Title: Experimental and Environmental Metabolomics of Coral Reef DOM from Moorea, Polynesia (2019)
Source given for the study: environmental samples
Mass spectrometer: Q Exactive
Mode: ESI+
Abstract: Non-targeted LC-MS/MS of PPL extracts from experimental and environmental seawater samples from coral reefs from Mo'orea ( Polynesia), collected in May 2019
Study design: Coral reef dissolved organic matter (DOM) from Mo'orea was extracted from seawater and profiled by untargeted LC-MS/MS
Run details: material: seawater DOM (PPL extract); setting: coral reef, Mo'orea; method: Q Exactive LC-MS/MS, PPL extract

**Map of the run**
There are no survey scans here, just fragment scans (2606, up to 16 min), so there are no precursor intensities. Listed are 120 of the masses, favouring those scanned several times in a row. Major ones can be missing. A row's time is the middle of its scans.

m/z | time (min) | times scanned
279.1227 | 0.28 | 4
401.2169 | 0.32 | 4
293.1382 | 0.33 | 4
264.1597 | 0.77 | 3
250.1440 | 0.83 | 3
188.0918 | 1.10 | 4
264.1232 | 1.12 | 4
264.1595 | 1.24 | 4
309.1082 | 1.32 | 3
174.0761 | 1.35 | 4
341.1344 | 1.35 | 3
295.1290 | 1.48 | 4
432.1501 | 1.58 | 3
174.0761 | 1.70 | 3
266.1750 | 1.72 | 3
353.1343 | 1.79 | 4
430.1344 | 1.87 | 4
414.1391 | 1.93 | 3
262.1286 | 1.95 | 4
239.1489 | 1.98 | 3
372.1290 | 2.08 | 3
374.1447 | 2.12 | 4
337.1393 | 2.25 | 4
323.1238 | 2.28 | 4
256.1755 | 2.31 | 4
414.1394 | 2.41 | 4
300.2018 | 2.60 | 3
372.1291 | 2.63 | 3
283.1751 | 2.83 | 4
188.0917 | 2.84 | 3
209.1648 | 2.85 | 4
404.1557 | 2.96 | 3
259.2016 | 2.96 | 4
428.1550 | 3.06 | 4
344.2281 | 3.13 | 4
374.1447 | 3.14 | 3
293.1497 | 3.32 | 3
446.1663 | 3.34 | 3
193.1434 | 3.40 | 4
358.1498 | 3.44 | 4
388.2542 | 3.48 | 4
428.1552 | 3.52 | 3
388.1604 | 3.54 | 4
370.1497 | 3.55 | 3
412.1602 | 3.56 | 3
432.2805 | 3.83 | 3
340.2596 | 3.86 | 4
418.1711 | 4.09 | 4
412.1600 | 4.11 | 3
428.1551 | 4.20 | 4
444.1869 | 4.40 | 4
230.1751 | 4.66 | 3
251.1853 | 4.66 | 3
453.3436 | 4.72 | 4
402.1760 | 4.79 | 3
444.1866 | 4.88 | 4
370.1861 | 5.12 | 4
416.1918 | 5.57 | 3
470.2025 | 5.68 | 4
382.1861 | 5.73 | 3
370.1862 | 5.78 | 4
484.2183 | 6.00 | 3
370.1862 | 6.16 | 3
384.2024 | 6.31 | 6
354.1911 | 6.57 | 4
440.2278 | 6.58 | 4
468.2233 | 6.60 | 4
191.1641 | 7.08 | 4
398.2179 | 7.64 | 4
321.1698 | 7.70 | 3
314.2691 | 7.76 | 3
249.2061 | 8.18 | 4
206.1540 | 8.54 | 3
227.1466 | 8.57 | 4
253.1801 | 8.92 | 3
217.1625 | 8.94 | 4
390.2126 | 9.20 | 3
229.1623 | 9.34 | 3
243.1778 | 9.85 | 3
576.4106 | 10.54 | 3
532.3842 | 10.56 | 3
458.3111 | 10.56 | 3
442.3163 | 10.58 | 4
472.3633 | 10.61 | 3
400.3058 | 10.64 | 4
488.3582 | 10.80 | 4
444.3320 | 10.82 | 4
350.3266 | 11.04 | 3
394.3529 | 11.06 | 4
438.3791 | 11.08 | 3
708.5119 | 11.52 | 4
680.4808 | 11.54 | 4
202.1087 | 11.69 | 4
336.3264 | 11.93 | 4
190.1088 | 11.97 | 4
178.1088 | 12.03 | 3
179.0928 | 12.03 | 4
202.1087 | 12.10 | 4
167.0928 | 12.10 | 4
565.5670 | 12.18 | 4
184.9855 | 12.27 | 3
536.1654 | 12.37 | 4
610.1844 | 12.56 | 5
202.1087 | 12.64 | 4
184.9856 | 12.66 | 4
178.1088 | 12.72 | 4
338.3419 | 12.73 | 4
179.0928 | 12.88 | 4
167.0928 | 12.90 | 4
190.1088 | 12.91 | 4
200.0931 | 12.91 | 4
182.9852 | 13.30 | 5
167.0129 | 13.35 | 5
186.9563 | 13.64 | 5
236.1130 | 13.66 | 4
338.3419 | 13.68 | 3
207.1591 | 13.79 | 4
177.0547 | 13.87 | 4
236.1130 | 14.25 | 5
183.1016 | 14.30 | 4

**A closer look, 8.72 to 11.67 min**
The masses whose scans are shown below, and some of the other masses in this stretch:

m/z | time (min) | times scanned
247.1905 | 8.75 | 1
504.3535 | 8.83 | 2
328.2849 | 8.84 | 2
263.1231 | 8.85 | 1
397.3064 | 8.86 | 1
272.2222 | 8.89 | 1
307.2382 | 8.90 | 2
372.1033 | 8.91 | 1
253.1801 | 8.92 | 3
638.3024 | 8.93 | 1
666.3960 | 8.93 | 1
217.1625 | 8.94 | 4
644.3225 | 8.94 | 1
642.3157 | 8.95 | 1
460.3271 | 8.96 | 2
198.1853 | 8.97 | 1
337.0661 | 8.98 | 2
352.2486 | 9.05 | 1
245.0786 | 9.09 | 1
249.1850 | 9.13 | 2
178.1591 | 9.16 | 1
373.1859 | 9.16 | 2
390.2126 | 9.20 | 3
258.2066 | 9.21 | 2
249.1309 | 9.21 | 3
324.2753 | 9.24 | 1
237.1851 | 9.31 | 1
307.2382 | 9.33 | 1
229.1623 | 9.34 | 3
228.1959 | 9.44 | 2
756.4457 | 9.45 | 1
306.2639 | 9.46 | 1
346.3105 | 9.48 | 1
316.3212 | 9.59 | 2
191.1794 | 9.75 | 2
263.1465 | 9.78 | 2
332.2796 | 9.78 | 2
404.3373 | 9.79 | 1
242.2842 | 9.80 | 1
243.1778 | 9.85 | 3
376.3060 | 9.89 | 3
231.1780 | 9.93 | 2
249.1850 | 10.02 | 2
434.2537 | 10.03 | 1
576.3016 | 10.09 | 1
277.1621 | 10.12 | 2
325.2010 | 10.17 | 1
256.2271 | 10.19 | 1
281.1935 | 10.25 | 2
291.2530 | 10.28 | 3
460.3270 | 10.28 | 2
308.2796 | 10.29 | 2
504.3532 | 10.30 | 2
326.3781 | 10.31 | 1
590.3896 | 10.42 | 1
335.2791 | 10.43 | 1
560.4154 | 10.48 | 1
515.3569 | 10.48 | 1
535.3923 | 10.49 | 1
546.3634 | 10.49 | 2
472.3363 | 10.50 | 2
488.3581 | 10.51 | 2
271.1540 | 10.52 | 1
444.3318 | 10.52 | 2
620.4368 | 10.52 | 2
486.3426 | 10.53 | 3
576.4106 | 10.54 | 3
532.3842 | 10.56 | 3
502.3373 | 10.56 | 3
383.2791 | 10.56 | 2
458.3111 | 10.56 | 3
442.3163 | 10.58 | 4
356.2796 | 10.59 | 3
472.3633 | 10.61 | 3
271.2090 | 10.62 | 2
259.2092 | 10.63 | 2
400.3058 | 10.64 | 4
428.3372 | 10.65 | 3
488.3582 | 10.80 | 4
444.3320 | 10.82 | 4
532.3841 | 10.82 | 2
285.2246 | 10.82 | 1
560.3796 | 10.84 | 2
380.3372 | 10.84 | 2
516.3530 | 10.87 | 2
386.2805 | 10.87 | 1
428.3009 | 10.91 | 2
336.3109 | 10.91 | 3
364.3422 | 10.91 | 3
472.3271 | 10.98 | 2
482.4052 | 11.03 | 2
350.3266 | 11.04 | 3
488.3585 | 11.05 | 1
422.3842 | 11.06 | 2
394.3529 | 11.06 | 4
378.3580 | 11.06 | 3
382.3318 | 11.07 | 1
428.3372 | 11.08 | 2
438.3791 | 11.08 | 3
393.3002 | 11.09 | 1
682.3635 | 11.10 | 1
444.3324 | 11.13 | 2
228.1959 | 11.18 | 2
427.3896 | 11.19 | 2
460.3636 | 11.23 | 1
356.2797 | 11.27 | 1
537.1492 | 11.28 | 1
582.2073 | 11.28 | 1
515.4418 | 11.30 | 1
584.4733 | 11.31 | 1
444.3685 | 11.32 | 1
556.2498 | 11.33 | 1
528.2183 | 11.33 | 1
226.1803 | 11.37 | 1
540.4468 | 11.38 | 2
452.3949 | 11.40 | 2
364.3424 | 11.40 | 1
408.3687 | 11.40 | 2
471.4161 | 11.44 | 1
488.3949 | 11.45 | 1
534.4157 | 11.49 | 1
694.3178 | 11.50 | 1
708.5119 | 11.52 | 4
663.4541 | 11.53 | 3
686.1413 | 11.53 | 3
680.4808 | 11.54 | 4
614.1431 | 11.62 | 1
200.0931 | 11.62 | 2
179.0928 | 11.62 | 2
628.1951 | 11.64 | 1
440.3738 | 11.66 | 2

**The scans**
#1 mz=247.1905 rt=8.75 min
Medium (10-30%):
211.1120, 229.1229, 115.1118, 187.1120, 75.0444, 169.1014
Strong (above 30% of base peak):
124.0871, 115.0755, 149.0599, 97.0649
Ion formula C13H27O4+; adduct and structure open. This ion alone may not settle the call.

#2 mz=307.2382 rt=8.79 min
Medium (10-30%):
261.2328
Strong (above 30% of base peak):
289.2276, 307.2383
Mass differences fit H2O to 289.2276, CH2O2 to 261.2328. Ion C18H31N2O2+, likely [M+H]+ of C18H30N2O2; structure open.

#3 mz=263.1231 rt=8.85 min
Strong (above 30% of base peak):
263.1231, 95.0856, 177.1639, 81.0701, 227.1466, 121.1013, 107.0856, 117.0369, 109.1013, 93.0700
Mass differences fit HCl to 227.1466. Tentative composition C13H24ClOS+.

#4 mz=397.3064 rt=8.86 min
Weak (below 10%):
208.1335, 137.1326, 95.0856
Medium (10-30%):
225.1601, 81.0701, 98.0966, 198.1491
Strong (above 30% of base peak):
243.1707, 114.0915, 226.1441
Ion C22H41N2O4+, likely [M+H]+ of C22H40N2O4; structure open.

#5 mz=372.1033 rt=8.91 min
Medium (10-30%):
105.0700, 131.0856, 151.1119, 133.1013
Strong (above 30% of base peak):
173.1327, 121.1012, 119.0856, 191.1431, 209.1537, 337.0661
Mass differences fit H2O + NH3 to 337.0661. Small ions: 151.1119 C10H15O+, 131.0856 C10H11+, 121.1012 C9H13+, 119.0856 C9H11+, 105.0700 C8H9+. Tentative formulas, best first: C17H23ClNO4S+, score 0.12.

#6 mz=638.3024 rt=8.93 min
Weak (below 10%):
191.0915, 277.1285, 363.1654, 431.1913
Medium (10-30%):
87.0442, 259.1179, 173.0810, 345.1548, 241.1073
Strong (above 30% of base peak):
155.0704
[M+NH4]+ of C28H44O15, probably CC(O)CC(=O)OC(C)CC(=O)OC(C)CC(=O)OC(C)CC(=O)OC(C)CC(=O)OC(C)CC(=O)OC(C)CC(=O)O. Likely class: Carboxylic acids and derivatives.
Ranked candidates for C28H44O15 [M+NH4]+: CC(O)CC(=O)OC(C)CC(=O)OC(C)CC(=O)OC(C)CC(=O)OC(C)CC(=O)OC(C)CC(=O)OC(C)CC(=O)O (0.75); not listed (0.25)

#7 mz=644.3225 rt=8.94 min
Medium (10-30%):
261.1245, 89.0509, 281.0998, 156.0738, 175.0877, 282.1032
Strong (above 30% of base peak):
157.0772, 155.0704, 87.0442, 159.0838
Small ions: 155.0704 C8H11O3+, 87.0442 C4H7O2+.

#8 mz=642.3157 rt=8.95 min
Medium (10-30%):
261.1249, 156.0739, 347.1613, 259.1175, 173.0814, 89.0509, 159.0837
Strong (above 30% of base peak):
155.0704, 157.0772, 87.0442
Small ions: 173.0814 C8H13O4+, 155.0704 C8H11O3+, 87.0442 C4H7O2+.

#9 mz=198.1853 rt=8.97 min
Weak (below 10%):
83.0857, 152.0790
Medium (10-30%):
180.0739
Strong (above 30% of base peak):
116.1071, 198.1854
[M+H]+ of C12H23NO; best candidate, uncertain: N-cyclohexylhexanamide, CCCCCC(=O)NC1CCCCC1.
Ranked candidates for C12H23NO [M+H]+: N-cyclohexylhexanamide, CCCCCC(=O)NC1CCCCC1 (0.59); not listed (0.41)

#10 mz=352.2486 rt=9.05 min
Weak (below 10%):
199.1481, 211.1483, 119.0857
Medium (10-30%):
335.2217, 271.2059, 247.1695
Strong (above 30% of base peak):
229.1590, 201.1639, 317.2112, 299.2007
Mass differences fit NH3 to 335.2217, H2O + NH3 to 317.2112. Ion C20H34NO4+, likely [M+NH4]+ of C20H30O4; structure open.

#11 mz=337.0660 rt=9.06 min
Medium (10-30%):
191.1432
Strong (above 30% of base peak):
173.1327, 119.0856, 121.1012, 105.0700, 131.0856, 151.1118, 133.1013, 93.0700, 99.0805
Small ions: 133.1013 C10H13+, 131.0856 C10H11+, 121.1012 C9H13+, 119.0856 C9H11+, 105.0700 C8H9+. Tentative formulas, best first: C14H18BrN4O+, score 0.10; C17H18ClO3S+, score 0.08.

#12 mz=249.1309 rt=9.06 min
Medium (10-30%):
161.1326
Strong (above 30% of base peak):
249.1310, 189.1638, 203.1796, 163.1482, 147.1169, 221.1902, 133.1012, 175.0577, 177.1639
Tentative composition C15H21OS+. This scan alone may not settle the call.

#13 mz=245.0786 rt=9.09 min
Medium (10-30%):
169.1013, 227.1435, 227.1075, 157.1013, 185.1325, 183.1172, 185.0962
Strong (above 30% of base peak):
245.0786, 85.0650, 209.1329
Tentative composition C12H14NaO4+. This scan alone may not settle the call.

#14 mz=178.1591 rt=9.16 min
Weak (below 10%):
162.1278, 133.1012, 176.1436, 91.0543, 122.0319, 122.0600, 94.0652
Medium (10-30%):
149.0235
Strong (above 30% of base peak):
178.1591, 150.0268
Mass differences fit C2H7N to 133.1012. Ion formula C12H20N+; adduct and structure open.

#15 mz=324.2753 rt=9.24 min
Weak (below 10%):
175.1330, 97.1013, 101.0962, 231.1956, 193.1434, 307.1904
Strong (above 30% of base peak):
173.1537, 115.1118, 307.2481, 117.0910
Mass differences fit NH3 to 307.2481. Small ions: 117.0910 C6H13O2+, 115.1118 C7H15O+, 101.0962 C6H13O+, 97.1013 C7H13+.

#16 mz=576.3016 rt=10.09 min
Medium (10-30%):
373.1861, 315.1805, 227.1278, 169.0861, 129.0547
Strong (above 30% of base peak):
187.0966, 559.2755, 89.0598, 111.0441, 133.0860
Mass differences fit NH3 to 559.2755. Ion C27H46NO12+, likely [M+NH4]+ of C27H42O12; structure open.

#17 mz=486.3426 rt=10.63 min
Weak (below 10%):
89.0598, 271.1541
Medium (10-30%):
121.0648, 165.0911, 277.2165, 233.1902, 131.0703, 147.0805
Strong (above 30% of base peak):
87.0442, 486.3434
Ion C26H48NO7+, likely [M+NH4]+ of C26H44O7; structure open.

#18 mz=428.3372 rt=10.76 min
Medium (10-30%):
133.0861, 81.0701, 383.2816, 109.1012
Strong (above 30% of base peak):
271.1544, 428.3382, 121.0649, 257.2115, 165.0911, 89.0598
Ion formula C24H46NO5+; adduct and structure open.

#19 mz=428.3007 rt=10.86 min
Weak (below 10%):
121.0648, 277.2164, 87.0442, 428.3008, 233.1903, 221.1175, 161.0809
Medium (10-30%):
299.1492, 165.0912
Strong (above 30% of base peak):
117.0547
Ion formula C23H42NO6+; adduct and structure open. Likely class: Benzene and substituted derivatives.

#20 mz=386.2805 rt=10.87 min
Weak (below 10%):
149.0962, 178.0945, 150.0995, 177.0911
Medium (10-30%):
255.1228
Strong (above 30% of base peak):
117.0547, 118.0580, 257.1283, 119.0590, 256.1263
Small ions: 149.0962 C10H13O+, 117.0547 C5H9O3+.

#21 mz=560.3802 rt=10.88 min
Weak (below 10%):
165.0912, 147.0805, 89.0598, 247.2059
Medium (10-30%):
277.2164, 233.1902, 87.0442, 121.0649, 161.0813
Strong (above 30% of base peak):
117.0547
Ion C29H54NO9+, likely [M+NH4]+ of C29H50O9; structure open. Likely class: Benzene and substituted derivatives.
Ranked candidates for C29H50O9 [M+NH4]+: COC(=O)COCCOCCOCCOCCOCCOCCOc1ccc(C(C)(C)CC(C)(C)C)cc1 (in silico) (0.22); CCCCCCCCc1ccc(OCCOCCOCCOCCOCCOCCOCC(=O)OC)cc1 (0.04); not listed (0.74)

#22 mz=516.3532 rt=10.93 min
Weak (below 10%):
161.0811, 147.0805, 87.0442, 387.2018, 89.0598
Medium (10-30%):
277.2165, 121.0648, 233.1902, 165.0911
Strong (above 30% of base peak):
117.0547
Ion C27H50NO8+, likely [M+NH4]+ of C27H46O8; structure open. Likely class: Benzene and substituted derivatives.
Ranked candidates for C27H46O8 [M+NH4]+: COC(=O)COCCOCCOCCOCCOCCOc1ccc(C(C)(C)CC(C)(C)C)cc1 (in silico) (0.23); not listed (0.77)

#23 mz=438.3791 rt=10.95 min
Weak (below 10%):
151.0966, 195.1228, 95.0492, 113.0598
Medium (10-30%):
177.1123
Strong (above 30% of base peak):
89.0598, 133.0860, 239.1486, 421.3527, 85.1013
Ion C23H52NO6+, likely [M+NH4]+ of C23H48O6; structure open. Likely class: Organooxygen compounds.

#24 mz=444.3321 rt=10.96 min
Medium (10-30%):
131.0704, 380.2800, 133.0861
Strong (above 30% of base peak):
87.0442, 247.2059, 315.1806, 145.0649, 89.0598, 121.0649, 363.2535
Ion formula C24H46NO6+; adduct and structure open.

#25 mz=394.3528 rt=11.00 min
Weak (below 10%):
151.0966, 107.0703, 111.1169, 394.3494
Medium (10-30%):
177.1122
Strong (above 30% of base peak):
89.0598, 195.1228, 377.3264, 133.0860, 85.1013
Ion C21H48NO5+, likely [M+NH4]+ of C21H44O5; structure open. Likely class: Organooxygen compounds.
Ranked candidates for C21H44O5 [M+NH4]+: 2-[2-[2-(2-tridecoxyethoxy)ethoxy]ethoxy]ethanol, CCCCCCCCCCCCCOCCOCCOCCOCCO (0.13); 2-[2-[2-(2-tridecan-7-yloxyethoxy)ethoxy]ethoxy]ethanol, CCCCCCC(CCCCCC)OCCOCCOCCOCCO (0.06); CCCCCCCCCCCC(C)OCCOCCOCCOCCO (in silico) (0.04); not listed (0.77)

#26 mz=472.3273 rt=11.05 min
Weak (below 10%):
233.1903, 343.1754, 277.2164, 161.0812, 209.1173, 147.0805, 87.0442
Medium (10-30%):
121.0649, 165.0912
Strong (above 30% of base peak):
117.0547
Ion C25H46NO7+, likely [M+NH4]+ of C25H42O7; structure open. Likely class: Benzene and substituted derivatives.
Ranked candidates for C25H42O7 [M+NH4]+: COC(=O)COCCOCCOCCOCCOc1ccc(C(C)(C)CC(C)(C)C)cc1 (in silico) (0.21); CCCCCCCCc1ccc(OCCOCCOCCOCCOCC(=O)OC)cc1 (0.04); not listed (0.75)

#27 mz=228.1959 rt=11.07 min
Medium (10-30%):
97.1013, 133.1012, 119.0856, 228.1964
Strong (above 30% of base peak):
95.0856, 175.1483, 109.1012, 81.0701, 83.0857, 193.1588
Ion formula C13H26NO2+; adduct and structure open. Likely class: Fatty Acyls.

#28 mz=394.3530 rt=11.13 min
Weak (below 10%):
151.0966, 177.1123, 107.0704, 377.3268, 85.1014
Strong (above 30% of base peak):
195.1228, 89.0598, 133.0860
Ion C21H48NO5+, likely [M+NH4]+ of C21H44O5; structure open. Likely class: Organooxygen compounds.
Ranked candidates for C21H44O5 [M+NH4]+: 2-[2-[2-(2-tridecoxyethoxy)ethoxy]ethoxy]ethanol, CCCCCCCCCCCCCOCCOCCOCCOCCO (0.13); 2-[2-[2-(2-tridecan-7-yloxyethoxy)ethoxy]ethoxy]ethanol, CCCCCCC(CCCCCC)OCCOCCOCCOCCO (0.06); CCCCCCCCCCCC(C)OCCOCCOCCOCCO (in silico) (0.04); not listed (0.77)

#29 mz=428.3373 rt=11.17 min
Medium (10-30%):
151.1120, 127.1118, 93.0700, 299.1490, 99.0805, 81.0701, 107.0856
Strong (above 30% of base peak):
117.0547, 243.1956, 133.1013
Ion formula C24H46NO5+; adduct and structure open.

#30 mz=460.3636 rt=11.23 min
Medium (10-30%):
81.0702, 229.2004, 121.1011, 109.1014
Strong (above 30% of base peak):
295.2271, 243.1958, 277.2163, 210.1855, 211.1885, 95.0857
Tentative composition C25H50NO6+.

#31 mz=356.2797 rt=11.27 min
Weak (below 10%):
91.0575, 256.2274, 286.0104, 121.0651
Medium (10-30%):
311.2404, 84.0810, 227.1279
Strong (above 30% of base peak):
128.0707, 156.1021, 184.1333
Ion C20H38NO4+, likely [M+H]+ of C20H37NO4; structure open.

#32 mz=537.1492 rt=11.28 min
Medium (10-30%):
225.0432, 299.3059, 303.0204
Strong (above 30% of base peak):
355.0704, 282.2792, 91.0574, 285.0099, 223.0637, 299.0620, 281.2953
Likely siloxane background ion.

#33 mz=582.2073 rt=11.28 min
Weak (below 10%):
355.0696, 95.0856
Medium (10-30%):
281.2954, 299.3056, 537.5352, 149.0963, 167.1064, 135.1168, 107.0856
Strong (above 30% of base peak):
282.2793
Likely siloxane background ion. This scan alone may not settle the call.

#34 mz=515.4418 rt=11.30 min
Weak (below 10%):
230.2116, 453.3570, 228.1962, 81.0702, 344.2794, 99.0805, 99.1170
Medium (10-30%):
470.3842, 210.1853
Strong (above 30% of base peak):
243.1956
Mass differences fit C2H7N to 470.3842. Tentative formulas, best first: C29H59N2O5+, score 0.75.

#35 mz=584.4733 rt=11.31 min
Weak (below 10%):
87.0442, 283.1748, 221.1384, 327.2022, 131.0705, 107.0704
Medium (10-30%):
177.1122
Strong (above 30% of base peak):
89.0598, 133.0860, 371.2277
Tentatively CCCCCCCCCCCCCCOCCOCCOCCOCCOCCOCCOCCOCCO or a related isomer (C30H62O9, [M+NH4]+). Likely class: Organooxygen compounds.

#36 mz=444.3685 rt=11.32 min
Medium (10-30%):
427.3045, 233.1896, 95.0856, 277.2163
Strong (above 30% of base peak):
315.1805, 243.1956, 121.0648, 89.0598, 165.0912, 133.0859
Tentative composition C25H50NO5+.

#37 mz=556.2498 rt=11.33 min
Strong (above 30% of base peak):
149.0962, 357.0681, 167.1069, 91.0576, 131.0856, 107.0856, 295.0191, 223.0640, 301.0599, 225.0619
Small ions: 167.1069 C10H15O2+, 149.0962 C10H13O+, 131.0856 C10H11+, 107.0856 C8H11+.

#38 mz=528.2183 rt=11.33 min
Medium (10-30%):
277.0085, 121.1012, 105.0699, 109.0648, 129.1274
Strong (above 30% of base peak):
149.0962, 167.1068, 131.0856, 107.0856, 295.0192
Small ions: 167.1068 C10H15O2+, 149.0962 C10H13O+, 131.0856 C10H11+, 121.1012 C9H13+, 107.0856 C8H11+. Tentative formulas, best first: C23H34N3O11+, score 0.31.

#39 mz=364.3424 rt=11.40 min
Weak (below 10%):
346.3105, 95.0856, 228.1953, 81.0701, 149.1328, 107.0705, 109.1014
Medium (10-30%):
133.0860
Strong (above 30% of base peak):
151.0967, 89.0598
Ion C20H46NO4+, likely [M+NH4]+ of C20H42O4; structure open.
Ranked candidates for C20H42O4 [M+NH4]+: 2-[2-(2-tetradecoxyethoxy)ethoxy]ethanol, CCCCCCCCCCCCCCOCCOCCOCCO (0.26); 2-[2-(2-tetradecan-2-yloxyethoxy)ethoxy]ethanol, CCCCCCCCCCCCC(C)OCCOCCOCCO (0.06); not listed (0.68)

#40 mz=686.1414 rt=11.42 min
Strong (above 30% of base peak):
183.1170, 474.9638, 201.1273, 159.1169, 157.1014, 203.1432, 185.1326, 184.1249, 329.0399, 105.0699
Small ions: 159.1169 C12H15+, 157.1014 C12H13+, 105.0699 C8H9+.

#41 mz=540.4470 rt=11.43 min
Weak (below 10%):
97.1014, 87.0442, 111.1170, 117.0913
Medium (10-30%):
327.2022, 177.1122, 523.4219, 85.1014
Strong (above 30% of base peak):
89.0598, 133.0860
Tentatively CCCCCCCCCCCCCCOCCOCCOCCOCCOCCOCCOCCO or a related isomer (C28H58O8, [M+NH4]+). Likely class: Organooxygen compounds.

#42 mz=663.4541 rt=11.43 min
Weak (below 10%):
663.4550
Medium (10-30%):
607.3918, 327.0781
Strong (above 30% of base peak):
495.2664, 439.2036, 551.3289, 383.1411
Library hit: Tris(2,4-di-tert-butylphenyl)phosphate; C42H63O4P; [M+H]+; CC(C)(C)c1ccc(OP(=O)(Oc2ccc(C(C)(C)C)cc2C(C)(C)C)Oc2ccc(C(C)(C)C)cc2C(C)(C)C)c(C(C)(C)C)c1. Class: Organic acids and derivatives > Organic phosphoric acids and derivatives.

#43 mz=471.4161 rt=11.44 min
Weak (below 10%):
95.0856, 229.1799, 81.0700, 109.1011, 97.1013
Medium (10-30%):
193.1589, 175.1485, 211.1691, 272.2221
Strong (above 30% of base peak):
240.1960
Small ions: 95.0856 C7H11+. Tentative formulas, best first: C27H55N2O4+, score 0.72.

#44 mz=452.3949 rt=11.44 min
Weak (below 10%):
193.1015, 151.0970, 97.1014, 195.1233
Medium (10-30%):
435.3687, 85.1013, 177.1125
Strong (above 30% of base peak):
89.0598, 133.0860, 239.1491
Mass differences fit NH3 to 435.3687. [M+NH4]+ of C24H50O6; probably CCCCCCCCCCCCCCOCCOCCOCCOCCOCCO or a near isomer. Likely class: Organooxygen compounds.

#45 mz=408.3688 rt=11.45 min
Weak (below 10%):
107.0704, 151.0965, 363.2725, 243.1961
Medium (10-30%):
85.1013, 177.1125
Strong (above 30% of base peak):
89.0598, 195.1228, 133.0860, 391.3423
Mass differences fit NH3 to 391.3423. Tentatively 2-[2-[2-(2-tetradecoxyethoxy)ethoxy]ethoxy]ethanol, CCCCCCCCCCCCCCOCCOCCOCCOCCO or a related isomer (C22H46O5, [M+NH4]+). Likely class: Organooxygen compounds.

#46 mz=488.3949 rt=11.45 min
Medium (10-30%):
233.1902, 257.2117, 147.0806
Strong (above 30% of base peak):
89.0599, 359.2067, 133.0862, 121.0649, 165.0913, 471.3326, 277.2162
Tentative composition C27H54NO6+. This scan alone may not settle the call.

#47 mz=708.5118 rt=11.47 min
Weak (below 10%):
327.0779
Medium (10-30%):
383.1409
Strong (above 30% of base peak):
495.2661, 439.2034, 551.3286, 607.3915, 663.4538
Likely siloxane background ion. This scan alone may not settle the call.

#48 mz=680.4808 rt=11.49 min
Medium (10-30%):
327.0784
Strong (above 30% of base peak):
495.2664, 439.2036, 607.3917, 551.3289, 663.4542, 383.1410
Appears at about the same time as scan 42, and the two masses fit one molecule, C42H63O4P, as [M+H]+ there and [M+NH4]+ here. Mass differences fit NH3 to 663.4542. [M+NH4]+ of C42H63O4P, probably Tris(2,4-di-tert-butylphenyl)phosphate, CC(C)(C)c1ccc(OP(=O)(Oc2ccc(C(C)(C)C)cc2C(C)(C)C)Oc2ccc(C(C)(C)C)cc2C(C)(C)C)c(C(C)(C)C)c1. Likely class: Organic phosphoric acids and derivatives.
Ranked candidates for C42H63O4P [M+NH4]+: Tris(2,4-di-tert-butylphenyl)phosphate, CC(C)(C)c1ccc(OP(=O)(Oc2ccc(C(C)(C)C)cc2C(C)(C)C)Oc2ccc(C(C)(C)C)cc2C(C)(C)C)c(C(C)(C)C)c1 (0.84); not listed (0.16)

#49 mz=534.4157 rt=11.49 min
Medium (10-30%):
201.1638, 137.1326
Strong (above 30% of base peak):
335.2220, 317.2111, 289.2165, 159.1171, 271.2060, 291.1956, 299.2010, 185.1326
Tentative composition C32H56NO5+. This scan alone may not settle the call.

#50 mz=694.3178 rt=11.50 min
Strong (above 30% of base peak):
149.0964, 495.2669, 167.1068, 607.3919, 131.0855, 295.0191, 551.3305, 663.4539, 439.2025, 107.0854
Small ions: 167.1068 C10H15O2+, 149.0964 C10H13O+, 131.0855 C10H11+, 107.0854 C8H11+.

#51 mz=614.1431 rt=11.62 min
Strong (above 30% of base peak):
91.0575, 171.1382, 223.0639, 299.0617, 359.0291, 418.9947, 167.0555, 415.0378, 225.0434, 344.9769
Likely siloxane background ion. This scan alone may not settle the call.

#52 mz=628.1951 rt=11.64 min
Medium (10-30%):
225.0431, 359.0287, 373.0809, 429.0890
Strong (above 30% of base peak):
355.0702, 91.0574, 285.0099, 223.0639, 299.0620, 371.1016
Likely siloxane background ion.

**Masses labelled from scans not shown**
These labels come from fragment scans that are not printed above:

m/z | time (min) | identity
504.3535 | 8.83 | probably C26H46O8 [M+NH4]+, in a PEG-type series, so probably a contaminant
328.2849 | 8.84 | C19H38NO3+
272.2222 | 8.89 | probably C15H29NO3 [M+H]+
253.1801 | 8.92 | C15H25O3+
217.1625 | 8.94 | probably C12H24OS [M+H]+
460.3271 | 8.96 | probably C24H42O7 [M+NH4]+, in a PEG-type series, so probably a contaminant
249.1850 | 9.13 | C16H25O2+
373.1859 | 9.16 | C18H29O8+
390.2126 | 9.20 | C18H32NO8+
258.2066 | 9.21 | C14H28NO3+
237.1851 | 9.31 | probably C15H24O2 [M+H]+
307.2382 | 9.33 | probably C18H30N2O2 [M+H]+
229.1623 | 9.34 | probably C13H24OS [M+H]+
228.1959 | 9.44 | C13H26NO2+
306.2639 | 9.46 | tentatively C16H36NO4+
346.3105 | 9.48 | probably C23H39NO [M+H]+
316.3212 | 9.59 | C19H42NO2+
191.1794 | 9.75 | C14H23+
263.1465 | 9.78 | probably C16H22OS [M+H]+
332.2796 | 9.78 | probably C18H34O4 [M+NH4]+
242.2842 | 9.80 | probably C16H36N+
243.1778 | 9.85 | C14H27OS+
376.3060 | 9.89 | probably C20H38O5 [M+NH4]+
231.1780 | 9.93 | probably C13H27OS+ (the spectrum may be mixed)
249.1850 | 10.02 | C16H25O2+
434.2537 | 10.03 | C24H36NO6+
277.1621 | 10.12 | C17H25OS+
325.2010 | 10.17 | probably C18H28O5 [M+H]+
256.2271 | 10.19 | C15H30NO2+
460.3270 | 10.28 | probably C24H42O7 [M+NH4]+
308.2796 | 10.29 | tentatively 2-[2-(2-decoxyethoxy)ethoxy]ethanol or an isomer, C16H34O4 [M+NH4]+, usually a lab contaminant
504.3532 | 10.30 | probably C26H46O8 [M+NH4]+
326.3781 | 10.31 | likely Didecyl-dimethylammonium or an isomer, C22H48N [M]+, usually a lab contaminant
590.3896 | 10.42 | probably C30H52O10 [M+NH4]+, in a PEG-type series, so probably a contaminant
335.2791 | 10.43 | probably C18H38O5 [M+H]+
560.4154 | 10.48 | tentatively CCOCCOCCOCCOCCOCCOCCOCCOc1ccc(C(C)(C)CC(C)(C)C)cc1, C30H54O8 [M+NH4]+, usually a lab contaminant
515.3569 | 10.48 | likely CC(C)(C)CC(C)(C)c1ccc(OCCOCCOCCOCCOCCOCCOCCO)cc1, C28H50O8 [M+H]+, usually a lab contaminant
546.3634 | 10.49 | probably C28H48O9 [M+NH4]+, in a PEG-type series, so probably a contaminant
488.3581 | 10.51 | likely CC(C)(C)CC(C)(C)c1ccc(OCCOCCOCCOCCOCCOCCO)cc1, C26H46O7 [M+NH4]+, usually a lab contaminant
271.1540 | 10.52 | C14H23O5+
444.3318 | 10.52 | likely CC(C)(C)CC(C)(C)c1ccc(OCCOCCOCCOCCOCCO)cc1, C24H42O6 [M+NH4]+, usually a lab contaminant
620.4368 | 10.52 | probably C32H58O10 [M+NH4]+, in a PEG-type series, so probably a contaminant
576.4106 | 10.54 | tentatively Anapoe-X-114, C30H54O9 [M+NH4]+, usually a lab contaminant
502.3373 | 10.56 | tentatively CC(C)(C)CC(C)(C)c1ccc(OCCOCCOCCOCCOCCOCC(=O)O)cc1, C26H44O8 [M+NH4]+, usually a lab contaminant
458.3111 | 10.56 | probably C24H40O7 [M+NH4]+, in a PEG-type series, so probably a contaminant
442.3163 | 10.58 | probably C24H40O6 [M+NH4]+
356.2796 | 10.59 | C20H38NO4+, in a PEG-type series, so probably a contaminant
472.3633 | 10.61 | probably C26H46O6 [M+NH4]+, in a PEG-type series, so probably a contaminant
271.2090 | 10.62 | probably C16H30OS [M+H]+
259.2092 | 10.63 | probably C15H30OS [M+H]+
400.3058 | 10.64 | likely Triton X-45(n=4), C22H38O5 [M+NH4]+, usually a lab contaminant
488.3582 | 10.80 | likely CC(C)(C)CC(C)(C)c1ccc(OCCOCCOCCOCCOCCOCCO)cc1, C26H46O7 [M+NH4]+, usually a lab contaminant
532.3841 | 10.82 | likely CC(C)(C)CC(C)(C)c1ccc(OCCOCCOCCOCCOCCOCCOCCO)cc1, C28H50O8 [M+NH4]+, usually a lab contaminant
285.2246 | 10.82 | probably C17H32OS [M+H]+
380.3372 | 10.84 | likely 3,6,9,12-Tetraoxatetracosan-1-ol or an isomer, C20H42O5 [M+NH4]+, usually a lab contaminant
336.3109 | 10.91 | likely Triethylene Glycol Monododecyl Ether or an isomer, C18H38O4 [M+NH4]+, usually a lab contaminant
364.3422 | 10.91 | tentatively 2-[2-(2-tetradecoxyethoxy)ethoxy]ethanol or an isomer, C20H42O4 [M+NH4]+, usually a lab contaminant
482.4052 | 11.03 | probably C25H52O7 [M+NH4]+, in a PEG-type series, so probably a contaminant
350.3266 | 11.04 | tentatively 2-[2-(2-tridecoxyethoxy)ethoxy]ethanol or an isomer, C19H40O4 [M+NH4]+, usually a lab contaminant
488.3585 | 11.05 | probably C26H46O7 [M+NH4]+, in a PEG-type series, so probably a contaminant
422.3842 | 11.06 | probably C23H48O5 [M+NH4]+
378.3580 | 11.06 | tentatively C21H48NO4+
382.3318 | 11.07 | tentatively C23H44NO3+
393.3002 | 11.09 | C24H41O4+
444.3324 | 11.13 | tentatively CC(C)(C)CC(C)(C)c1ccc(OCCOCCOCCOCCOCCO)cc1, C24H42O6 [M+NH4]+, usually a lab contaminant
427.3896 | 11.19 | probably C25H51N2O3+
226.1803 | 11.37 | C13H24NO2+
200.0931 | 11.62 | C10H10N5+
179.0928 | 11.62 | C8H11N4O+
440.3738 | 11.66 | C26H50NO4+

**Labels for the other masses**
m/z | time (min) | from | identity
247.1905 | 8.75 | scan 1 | probably C13H27O4+
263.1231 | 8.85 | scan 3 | tentatively C13H24ClOS+
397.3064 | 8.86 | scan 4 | probably C22H40N2O4 [M+H]+
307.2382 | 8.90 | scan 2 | probably C18H30N2O2 [M+H]+
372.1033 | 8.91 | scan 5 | unknown
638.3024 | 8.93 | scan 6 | likely CC(O)CC(=O)OC(C)CC(=O)OC(C)CC(=O)OC(C)CC(=O)OC(C)CC(=O)OC(C)CC(=O)OC(C)CC(=O)O, C28H44O15 [M+NH4]+, usually a lab contaminant
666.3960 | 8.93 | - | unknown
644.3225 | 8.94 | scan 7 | unknown
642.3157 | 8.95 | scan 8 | unknown
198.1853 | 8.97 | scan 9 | tentatively N-cyclohexylhexanamide, C12H23NO [M+H]+
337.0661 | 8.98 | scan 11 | unknown
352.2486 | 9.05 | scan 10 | probably C20H30O4 [M+NH4]+
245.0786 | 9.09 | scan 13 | tentatively C12H14NaO4+
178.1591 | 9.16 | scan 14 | probably C12H20N+
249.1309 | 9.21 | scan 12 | tentatively C15H21OS+
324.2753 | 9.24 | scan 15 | unknown
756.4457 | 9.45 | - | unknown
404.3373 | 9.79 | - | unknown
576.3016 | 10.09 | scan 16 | probably C27H42O12 [M+NH4]+
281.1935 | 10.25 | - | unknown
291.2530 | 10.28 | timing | probably [M+H]+ of the molecule that gives 308.2796 (tentatively 2-[2-(2-decoxyethoxy)ethoxy]ethanol or an isomer), usually a lab contaminant
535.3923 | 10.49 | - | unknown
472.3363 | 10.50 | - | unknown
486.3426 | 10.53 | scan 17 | probably C26H44O7 [M+NH4]+
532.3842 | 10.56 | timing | probably [M+NH4]+ of the molecule that gives 515.3569 (C28H50O8), usually a lab contaminant
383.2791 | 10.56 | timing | probably [M+H]+ of the molecule that gives 400.3058 (likely Triton X-45(n=4)), usually a lab contaminant
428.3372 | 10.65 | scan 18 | C24H46NO5+, in a PEG-type series, so probably a contaminant
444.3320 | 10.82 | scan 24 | C24H46NO6+, in a PEG-type series, so probably a contaminant
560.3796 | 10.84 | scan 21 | probably C29H50O9 [M+NH4]+, in a PEG-type series, so probably a contaminant
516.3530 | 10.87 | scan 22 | probably C27H46O8 [M+NH4]+, in a PEG-type series, so probably a contaminant
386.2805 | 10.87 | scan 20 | unknown
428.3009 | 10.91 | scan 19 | C23H42NO6+, in a PEG-type series, so probably a contaminant
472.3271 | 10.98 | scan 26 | probably C25H42O7 [M+NH4]+, in a PEG-type series, so probably a contaminant
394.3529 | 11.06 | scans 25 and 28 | probably C21H44O5 [M+NH4]+, in a PEG-type series, so probably a contaminant
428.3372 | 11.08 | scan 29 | C24H46NO5+, in a PEG-type series, so probably a contaminant
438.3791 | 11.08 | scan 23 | probably C23H48O6 [M+NH4]+, in a PEG-type series, so probably a contaminant
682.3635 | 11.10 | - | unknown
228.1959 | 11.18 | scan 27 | C13H26NO2+
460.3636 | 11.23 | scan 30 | tentatively C25H50NO6+
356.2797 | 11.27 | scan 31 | probably C20H37NO4 [M+H]+, in a PEG-type series, so probably a contaminant
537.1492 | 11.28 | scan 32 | probably a siloxane background ion
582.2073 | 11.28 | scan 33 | probably a siloxane background ion
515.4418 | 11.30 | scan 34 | unknown
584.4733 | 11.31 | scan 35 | tentatively CCCCCCCCCCCCCCOCCOCCOCCOCCOCCOCCOCCOCCO or an isomer, C30H62O9 [M+NH4]+, usually a lab contaminant
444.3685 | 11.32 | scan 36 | tentatively C25H50NO5+
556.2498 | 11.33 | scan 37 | unknown
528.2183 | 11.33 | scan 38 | unknown
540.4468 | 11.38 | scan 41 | tentatively CCCCCCCCCCCCCCOCCOCCOCCOCCOCCOCCOCCO or an isomer, C28H58O8 [M+NH4]+, usually a lab contaminant
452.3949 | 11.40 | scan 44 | likely CCCCCCCCCCCCCCOCCOCCOCCOCCOCCO or an isomer, C24H50O6 [M+NH4]+, usually a lab contaminant
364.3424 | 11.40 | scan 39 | probably C20H42O4 [M+NH4]+, in a PEG-type series, so probably a contaminant
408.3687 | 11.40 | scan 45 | tentatively 2-[2-[2-(2-tetradecoxyethoxy)ethoxy]ethoxy]ethanol or an isomer, C22H46O5 [M+NH4]+, usually a lab contaminant
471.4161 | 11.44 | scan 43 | unknown
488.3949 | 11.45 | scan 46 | tentatively C27H54NO6+
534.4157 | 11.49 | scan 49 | tentatively C32H56NO5+
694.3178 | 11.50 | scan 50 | unknown
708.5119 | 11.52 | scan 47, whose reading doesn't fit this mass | unknown
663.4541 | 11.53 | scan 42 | putatively Tris(2,4-di-tert-butylphenyl)phosphate, C42H63O4P [M+H]+, usually a lab contaminant
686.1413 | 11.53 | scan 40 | unknown
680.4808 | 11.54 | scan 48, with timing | probably [M+NH4]+ of the molecule that gives 663.4541 (putatively Tris(2,4-di-tert-butylphenyl)phosphate), usually a lab contaminant
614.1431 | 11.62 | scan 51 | probably a siloxane background ion
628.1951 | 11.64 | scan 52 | probably a siloxane background ion

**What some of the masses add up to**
- At 10.29 min, 2 masses probably come from one molecule, tentatively 2-[2-(2-decoxyethoxy)ethoxy]ethanol or an isomer (C16H34O4), usually a lab contaminant: 308.2796 [M+NH4]+ and 291.2530 [M+H]+.
- At 10.48 min, 2 masses probably come from one molecule, likely CC(C)(C)CC(C)(C)c1ccc(OCCOCCOCCOCCOCCOCCOCCO)cc1 (C28H50O8), usually a lab contaminant: 515.3569 [M+H]+ and 532.3842 [M+NH4]+.
- At 10.64 min, 2 masses probably come from one molecule, likely Triton X-45(n=4) (C22H38O5), usually a lab contaminant: 400.3058 [M+NH4]+ and 383.2791 [M+H]+.
- At 11.53 min, 2 masses probably come from one molecule, putatively Tris(2,4-di-tert-butylphenyl)phosphate (C42H63O4P), usually a lab contaminant: 663.4541 [M+H]+ and 680.4808 [M+NH4]+.